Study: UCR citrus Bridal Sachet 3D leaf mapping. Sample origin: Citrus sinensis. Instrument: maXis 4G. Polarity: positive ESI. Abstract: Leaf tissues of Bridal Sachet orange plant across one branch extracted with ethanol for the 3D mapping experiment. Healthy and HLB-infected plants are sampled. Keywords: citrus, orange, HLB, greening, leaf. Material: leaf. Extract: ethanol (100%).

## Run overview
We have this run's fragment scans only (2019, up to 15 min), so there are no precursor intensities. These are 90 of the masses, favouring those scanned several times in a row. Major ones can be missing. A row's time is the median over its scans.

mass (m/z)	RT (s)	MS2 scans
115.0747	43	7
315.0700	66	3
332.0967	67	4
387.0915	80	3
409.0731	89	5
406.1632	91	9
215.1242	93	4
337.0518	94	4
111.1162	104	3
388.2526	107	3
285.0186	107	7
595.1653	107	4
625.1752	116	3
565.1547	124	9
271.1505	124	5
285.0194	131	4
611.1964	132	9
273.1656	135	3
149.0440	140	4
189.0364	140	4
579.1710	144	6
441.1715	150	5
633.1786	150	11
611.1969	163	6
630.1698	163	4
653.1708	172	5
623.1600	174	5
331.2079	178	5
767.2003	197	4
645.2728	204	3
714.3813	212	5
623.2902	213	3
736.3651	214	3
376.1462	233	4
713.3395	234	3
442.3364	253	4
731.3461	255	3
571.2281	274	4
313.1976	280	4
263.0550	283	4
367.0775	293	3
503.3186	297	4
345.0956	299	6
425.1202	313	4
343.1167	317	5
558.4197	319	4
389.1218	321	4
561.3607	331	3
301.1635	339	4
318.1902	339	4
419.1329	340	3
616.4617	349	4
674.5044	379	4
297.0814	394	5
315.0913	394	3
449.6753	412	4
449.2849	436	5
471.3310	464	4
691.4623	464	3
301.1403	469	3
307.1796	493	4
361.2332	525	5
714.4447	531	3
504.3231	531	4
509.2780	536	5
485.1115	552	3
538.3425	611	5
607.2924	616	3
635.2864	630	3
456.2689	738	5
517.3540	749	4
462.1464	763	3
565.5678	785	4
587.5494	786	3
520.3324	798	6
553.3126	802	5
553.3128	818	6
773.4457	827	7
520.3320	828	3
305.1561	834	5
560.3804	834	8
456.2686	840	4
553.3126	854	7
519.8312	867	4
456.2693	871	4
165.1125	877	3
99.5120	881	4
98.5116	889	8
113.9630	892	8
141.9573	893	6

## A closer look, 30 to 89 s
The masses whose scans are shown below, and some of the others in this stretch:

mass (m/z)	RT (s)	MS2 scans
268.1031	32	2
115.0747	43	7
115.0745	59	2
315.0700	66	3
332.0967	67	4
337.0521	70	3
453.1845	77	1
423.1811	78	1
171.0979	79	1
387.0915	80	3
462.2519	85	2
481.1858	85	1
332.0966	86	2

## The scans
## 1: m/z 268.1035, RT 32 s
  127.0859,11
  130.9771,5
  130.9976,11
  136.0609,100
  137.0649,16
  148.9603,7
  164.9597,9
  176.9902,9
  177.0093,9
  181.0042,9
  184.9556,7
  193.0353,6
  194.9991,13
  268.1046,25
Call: Ion C10H14N5O4+, likely [M+H]+ of C10H13N5O4; structure open.
Peak assignments:
m/z 127.0859 C6H11N2O+
m/z 136.0609 C5H6N5+
m/z 193.0353 C7H5N4O3+
m/z 268.1046 C10H14N5O4+ precursor
Chance of each structure for C10H13N5O4 [M+H]+:
Adenosine, Nc1ncnc2c1ncn2C1OC(CO)C(O)C1O (0.29)
2-(6-aminopurin-9-yl)-5-methoxyoxolane-3,4-diol, COC1OC(n2cnc3c(N)ncnc32)C(O)C1O (0.04)
not listed (0.67)

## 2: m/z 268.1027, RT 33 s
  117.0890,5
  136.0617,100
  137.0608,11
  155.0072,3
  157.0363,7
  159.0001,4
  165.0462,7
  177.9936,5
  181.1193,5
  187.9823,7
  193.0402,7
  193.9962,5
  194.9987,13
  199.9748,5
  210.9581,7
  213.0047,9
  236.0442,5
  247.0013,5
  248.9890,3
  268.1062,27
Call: Ion C10H14N5O4+, likely [M+H]+ of C10H13N5O4; structure open. Class: Purine nucleosides. A better scan would help confirm this.
Peak assignments:
m/z 136.0617 C5H6N5+
m/z 268.1062 C10H14N5O4+ precursor
Chance of each structure for C10H13N5O4 [M+H]+:
Adenosine, Nc1ncnc2c1ncn2C1OC(CO)C(O)C1O (0.27)
4-(6-aminopurin-9-yl)-2-(hydroxymethyl)oxolane-3,4-diol, Nc1ncnc2c1ncn2C1(O)COC(CO)C1O (0.03)
2-(6-aminopurin-9-yl)-5-(hydroxymethyl)oxolane-2,3-diol, Nc1ncnc2c1ncn2C1(O)OC(CO)CC1O (0.03)
not listed (0.67)

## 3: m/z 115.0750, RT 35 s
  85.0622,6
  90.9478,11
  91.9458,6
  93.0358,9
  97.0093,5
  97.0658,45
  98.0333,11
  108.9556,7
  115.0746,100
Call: Ion C6H11O2+, likely [M+H]+ of C6H10O2; structure open.

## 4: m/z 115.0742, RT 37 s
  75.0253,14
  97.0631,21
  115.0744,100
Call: Ion C6H11O2+, likely [M+H]+ of C6H10O2; structure open. A better scan would help confirm this.
Peak assignments:
m/z 97.0631 C6H9O+
m/z 115.0744 C6H11O2+ precursor
Chance of each structure for C6H10O2 [M+H]+:
Cyclopentanecarboxylic acid, O=C(O)C1CCCC1 (0.15)
Gamma-Caprolactone, CCC1CCC(=O)O1 (0.04)
not listed (0.81)

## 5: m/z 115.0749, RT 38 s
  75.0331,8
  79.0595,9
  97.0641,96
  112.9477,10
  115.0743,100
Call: Ion C6H11O2+, likely [M+H]+ of C6H10O2; structure open.
Peak assignments:
m/z 97.0641 C6H9O+
m/z 115.0743 C6H11O2+ precursor
Chance of each structure for C6H10O2 [M+H]+:
Gamma-Caprolactone, CCC1CCC(=O)O1 (0.34)
not listed (0.66)

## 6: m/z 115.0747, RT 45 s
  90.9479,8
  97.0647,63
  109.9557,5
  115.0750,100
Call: Tentative composition C6H11O2+.
Peak assignments:
m/z 97.0647 C6H9O+
m/z 115.0750 C6H11O2+ precursor

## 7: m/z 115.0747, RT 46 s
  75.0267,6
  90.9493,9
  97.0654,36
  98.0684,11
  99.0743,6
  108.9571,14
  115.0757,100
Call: Ion formula C6H11O2+; adduct and structure open. A better scan would help confirm this.

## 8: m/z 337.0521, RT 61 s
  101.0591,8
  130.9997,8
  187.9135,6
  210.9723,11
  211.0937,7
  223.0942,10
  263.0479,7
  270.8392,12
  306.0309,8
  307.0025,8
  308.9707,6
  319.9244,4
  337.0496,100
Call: Ion formula C13H14NaO9+; adduct and structure open. Another ion of the same compound would help confirm this.

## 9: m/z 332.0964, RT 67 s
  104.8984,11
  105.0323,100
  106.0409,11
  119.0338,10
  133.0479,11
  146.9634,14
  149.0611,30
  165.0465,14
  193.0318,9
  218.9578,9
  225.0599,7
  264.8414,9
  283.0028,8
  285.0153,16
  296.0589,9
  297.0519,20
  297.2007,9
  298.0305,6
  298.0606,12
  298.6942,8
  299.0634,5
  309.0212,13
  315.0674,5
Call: Ion formula C13H18NO9+; adduct and structure open. A better scan would help confirm this.

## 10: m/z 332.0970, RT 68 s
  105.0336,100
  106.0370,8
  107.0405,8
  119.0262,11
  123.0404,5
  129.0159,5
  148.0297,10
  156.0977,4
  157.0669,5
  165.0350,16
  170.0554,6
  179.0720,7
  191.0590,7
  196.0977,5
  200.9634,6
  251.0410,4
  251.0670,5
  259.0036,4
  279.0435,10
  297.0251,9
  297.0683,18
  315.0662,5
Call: Ion C13H18NO9+, likely [M+NH4]+ of C13H14O9; structure open. A better scan would help confirm this.
Peak assignments:
m/z 105.0336 C7H5O+
m/z 196.0977 C10H14NO3+
Chance of each structure for C13H14O9 [M+NH4]+:
2-benzoyloxy-3,4,5-trihydroxyhexanedioic acid, O=C(OC(C(=O)O)C(O)C(O)C(O)C(=O)O)c1ccccc1 (0.45)
O=C(OC(C(O)C(=O)O)C(O)C(O)C(=O)O)c1ccccc1 (in silico) (0.04)
not listed (0.51)

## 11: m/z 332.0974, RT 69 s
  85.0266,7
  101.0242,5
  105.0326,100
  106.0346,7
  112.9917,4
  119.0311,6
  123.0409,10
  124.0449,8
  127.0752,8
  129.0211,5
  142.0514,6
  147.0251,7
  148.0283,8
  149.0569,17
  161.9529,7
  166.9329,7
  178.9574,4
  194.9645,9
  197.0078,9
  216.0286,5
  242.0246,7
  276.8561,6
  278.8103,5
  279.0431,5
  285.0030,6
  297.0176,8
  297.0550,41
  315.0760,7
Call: Tentatively 2-benzoyloxy-3,4,5-trihydroxyhexanedioic acid, O=C(OC(C(=O)O)C(O)C(O)C(O)C(=O)O)c1ccccc1 (C13H14O9, [M+NH4]+). A better scan would help confirm this.
Peak assignments:
m/z 85.0266 C4H5O2+
m/z 101.0242 C4H5O3+
m/z 105.0326 C7H5O+
m/z 127.0752 C7H11O2+
m/z 197.0078 C8H5O6+
m/z 216.0286 C11H6NO4+
Chance of each structure for C13H14O9 [M+NH4]+:
2-benzoyloxy-3,4,5-trihydroxyhexanedioic acid, O=C(OC(C(=O)O)C(O)C(O)C(O)C(=O)O)c1ccccc1 (0.52)
not listed (0.48)

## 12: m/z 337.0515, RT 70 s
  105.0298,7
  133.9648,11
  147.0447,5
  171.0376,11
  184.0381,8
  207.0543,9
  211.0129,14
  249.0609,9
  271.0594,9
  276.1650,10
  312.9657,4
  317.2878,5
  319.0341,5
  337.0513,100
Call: Elutes with scan 11, and the two masses fit one molecule, C13H14O9, as [M+NH4]+ there and [M+Na]+ here. That would make the ion C13H14NaO9+.

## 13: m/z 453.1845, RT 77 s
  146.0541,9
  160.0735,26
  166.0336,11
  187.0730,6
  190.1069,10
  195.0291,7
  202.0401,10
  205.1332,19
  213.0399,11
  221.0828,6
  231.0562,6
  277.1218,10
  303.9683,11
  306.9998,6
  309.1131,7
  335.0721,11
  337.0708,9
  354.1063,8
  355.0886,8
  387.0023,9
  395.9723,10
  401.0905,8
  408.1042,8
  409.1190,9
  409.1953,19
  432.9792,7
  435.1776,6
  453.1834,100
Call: Ion C21H29N2O9+, likely [M+H]+ of C21H28N2O9; structure open. A better scan would help confirm this.
Peak assignments:
m/z 166.0336 C4H8NO6+
m/z 187.0730 C12H11O2+
m/z 190.1069 C8H16NO4+
m/z 195.0291 C9H7O5+
m/z 205.1332 C12H17N2O+
m/z 213.0399 C9H9O6+
m/z 277.1218 C19H17O2+
m/z 309.1131 C19H17O4+
m/z 335.0721 C16H15O8+
m/z 409.1190 C18H21N2O9+
m/z 409.1953 C20H29N2O7+
m/z 435.1776 C21H27N2O8+
m/z 453.1834 C21H29N2O9+ precursor
Chance of each structure for C21H28N2O9 [M+H]+:
CN(C)CCc1c[nH]c2ccc(OC3OC(COC(=O)CC(=O)O)C(O)C(O)C3O)cc12 (in silico) (0.10)
CN(C)CCc1c[nH]c2cccc(OC3OC(COC(=O)CC(=O)O)C(O)C(O)C3O)c12 (in silico) (0.05)
not listed (0.85)

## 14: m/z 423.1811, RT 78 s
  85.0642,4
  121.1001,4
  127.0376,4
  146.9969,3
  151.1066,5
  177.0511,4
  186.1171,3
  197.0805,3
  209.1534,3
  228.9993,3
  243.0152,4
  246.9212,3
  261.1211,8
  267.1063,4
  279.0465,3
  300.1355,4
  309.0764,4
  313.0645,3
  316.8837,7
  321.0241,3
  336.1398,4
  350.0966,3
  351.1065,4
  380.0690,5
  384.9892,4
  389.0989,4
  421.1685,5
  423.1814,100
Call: Ion formula C16H32NaO11+; adduct and structure open. Another ion of the same compound would help confirm this.

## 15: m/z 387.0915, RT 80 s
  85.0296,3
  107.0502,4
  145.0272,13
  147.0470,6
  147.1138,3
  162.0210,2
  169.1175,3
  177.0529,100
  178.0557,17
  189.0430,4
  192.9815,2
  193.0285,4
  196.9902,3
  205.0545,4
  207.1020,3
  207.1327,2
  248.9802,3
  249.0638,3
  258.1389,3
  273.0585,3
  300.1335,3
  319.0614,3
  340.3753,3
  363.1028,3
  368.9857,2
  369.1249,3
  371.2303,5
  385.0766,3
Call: Ion C16H19O11+, likely [M+H]+ of C16H18O11; structure open.
Peak assignments:
m/z 145.0272 C9H5O2+
m/z 177.0529 C10H9O3+

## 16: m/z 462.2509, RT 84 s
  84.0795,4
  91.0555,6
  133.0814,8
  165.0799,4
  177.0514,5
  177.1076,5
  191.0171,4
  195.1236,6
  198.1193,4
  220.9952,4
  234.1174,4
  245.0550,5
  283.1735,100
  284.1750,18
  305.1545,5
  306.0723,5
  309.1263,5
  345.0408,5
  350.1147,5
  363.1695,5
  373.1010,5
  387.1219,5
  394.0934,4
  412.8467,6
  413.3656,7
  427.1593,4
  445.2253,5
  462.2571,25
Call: Ion C18H40NO12+, likely [M+NH4]+ of C18H36O12; structure open. Class: Organooxygen compounds. A better scan would help confirm this.
Peak assignments:
m/z 191.0171 C6H7O7+
m/z 195.1236 C8H19O5+
m/z 283.1735 C12H27O7+
m/z 445.2253 C18H37O12+
m/z 462.2571 C18H40NO12+ precursor
Chance of each structure for C18H36O12 [M+NH4]+:
OCCOCCOCCOCCOCCOCCOC1OC(CO)C(O)C(O)C1O (in silico) (0.18)
not listed (0.82)

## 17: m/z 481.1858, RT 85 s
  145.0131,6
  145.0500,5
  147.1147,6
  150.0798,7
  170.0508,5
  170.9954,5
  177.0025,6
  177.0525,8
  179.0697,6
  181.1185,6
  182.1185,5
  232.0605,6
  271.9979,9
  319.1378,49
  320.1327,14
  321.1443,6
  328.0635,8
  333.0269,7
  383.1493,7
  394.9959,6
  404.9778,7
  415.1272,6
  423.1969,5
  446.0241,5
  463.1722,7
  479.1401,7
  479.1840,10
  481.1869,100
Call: Tentative composition C18H34NaO13+. Another ion of the same compound would help confirm this.
Peak assignments:
m/z 145.0131 C5H5O5+
m/z 145.0500 C6H9O4+
m/z 177.0025 C5H5O7+
m/z 179.0697 C10H11O3+
m/z 181.1185 C9H18NaO2+
m/z 383.1493 C13H28NaO11+

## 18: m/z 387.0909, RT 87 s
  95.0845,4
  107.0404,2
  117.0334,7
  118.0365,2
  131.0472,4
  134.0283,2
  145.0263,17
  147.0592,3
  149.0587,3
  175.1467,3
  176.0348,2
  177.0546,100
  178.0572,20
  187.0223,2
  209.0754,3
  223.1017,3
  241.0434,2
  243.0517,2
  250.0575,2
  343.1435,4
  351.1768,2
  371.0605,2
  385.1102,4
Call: Ion C16H19O11+, likely [M+H]+ of C16H18O11; structure open. A better scan would help confirm this.
Peak assignments:
m/z 117.0334 C8H5O+
m/z 145.0263 C9H5O2+
m/z 177.0546 C10H9O3+
Chance of each structure for C16H18O11 [M+H]+:
O-Feruloylgalactaric acid, COc1cc(C=CC(=O)OC(C(=O)O)C(O)C(O)C(O)C(=O)O)ccc1O (0.26)
not listed (0.74)

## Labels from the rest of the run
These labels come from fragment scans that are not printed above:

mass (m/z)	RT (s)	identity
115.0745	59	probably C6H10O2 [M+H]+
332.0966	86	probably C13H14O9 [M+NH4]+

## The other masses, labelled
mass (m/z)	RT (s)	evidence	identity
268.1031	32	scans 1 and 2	probably C10H13N5O4 [M+H]+
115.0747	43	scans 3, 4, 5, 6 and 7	probably C6H10O2 [M+H]+
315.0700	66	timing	probably [M+H]+ of the molecule that gives 332.0967 (C13H14O9)
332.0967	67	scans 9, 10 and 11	tentatively 2-benzoyloxy-3,4,5-trihydroxyhexanedioic acid, C13H14O9 [M+NH4]+
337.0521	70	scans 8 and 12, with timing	probably [M+Na]+ of the molecule that gives 332.0967 (C13H14O9)
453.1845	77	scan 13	probably C21H28N2O9 [M+H]+
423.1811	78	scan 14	probably C16H32NaO11+
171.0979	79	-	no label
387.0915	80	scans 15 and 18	probably C16H18O11 [M+H]+
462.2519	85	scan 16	probably C18H36O12 [M+NH4]+
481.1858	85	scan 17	tentatively C18H34NaO13+

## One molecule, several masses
- At 67 s, 3 masses probably come from one molecule, tentatively 2-benzoyloxy-3,4,5-trihydroxyhexanedioic acid (C13H14O9): 332.0967 [M+NH4]+, 315.0700 [M+H]+ and 337.0521 [M+Na]+.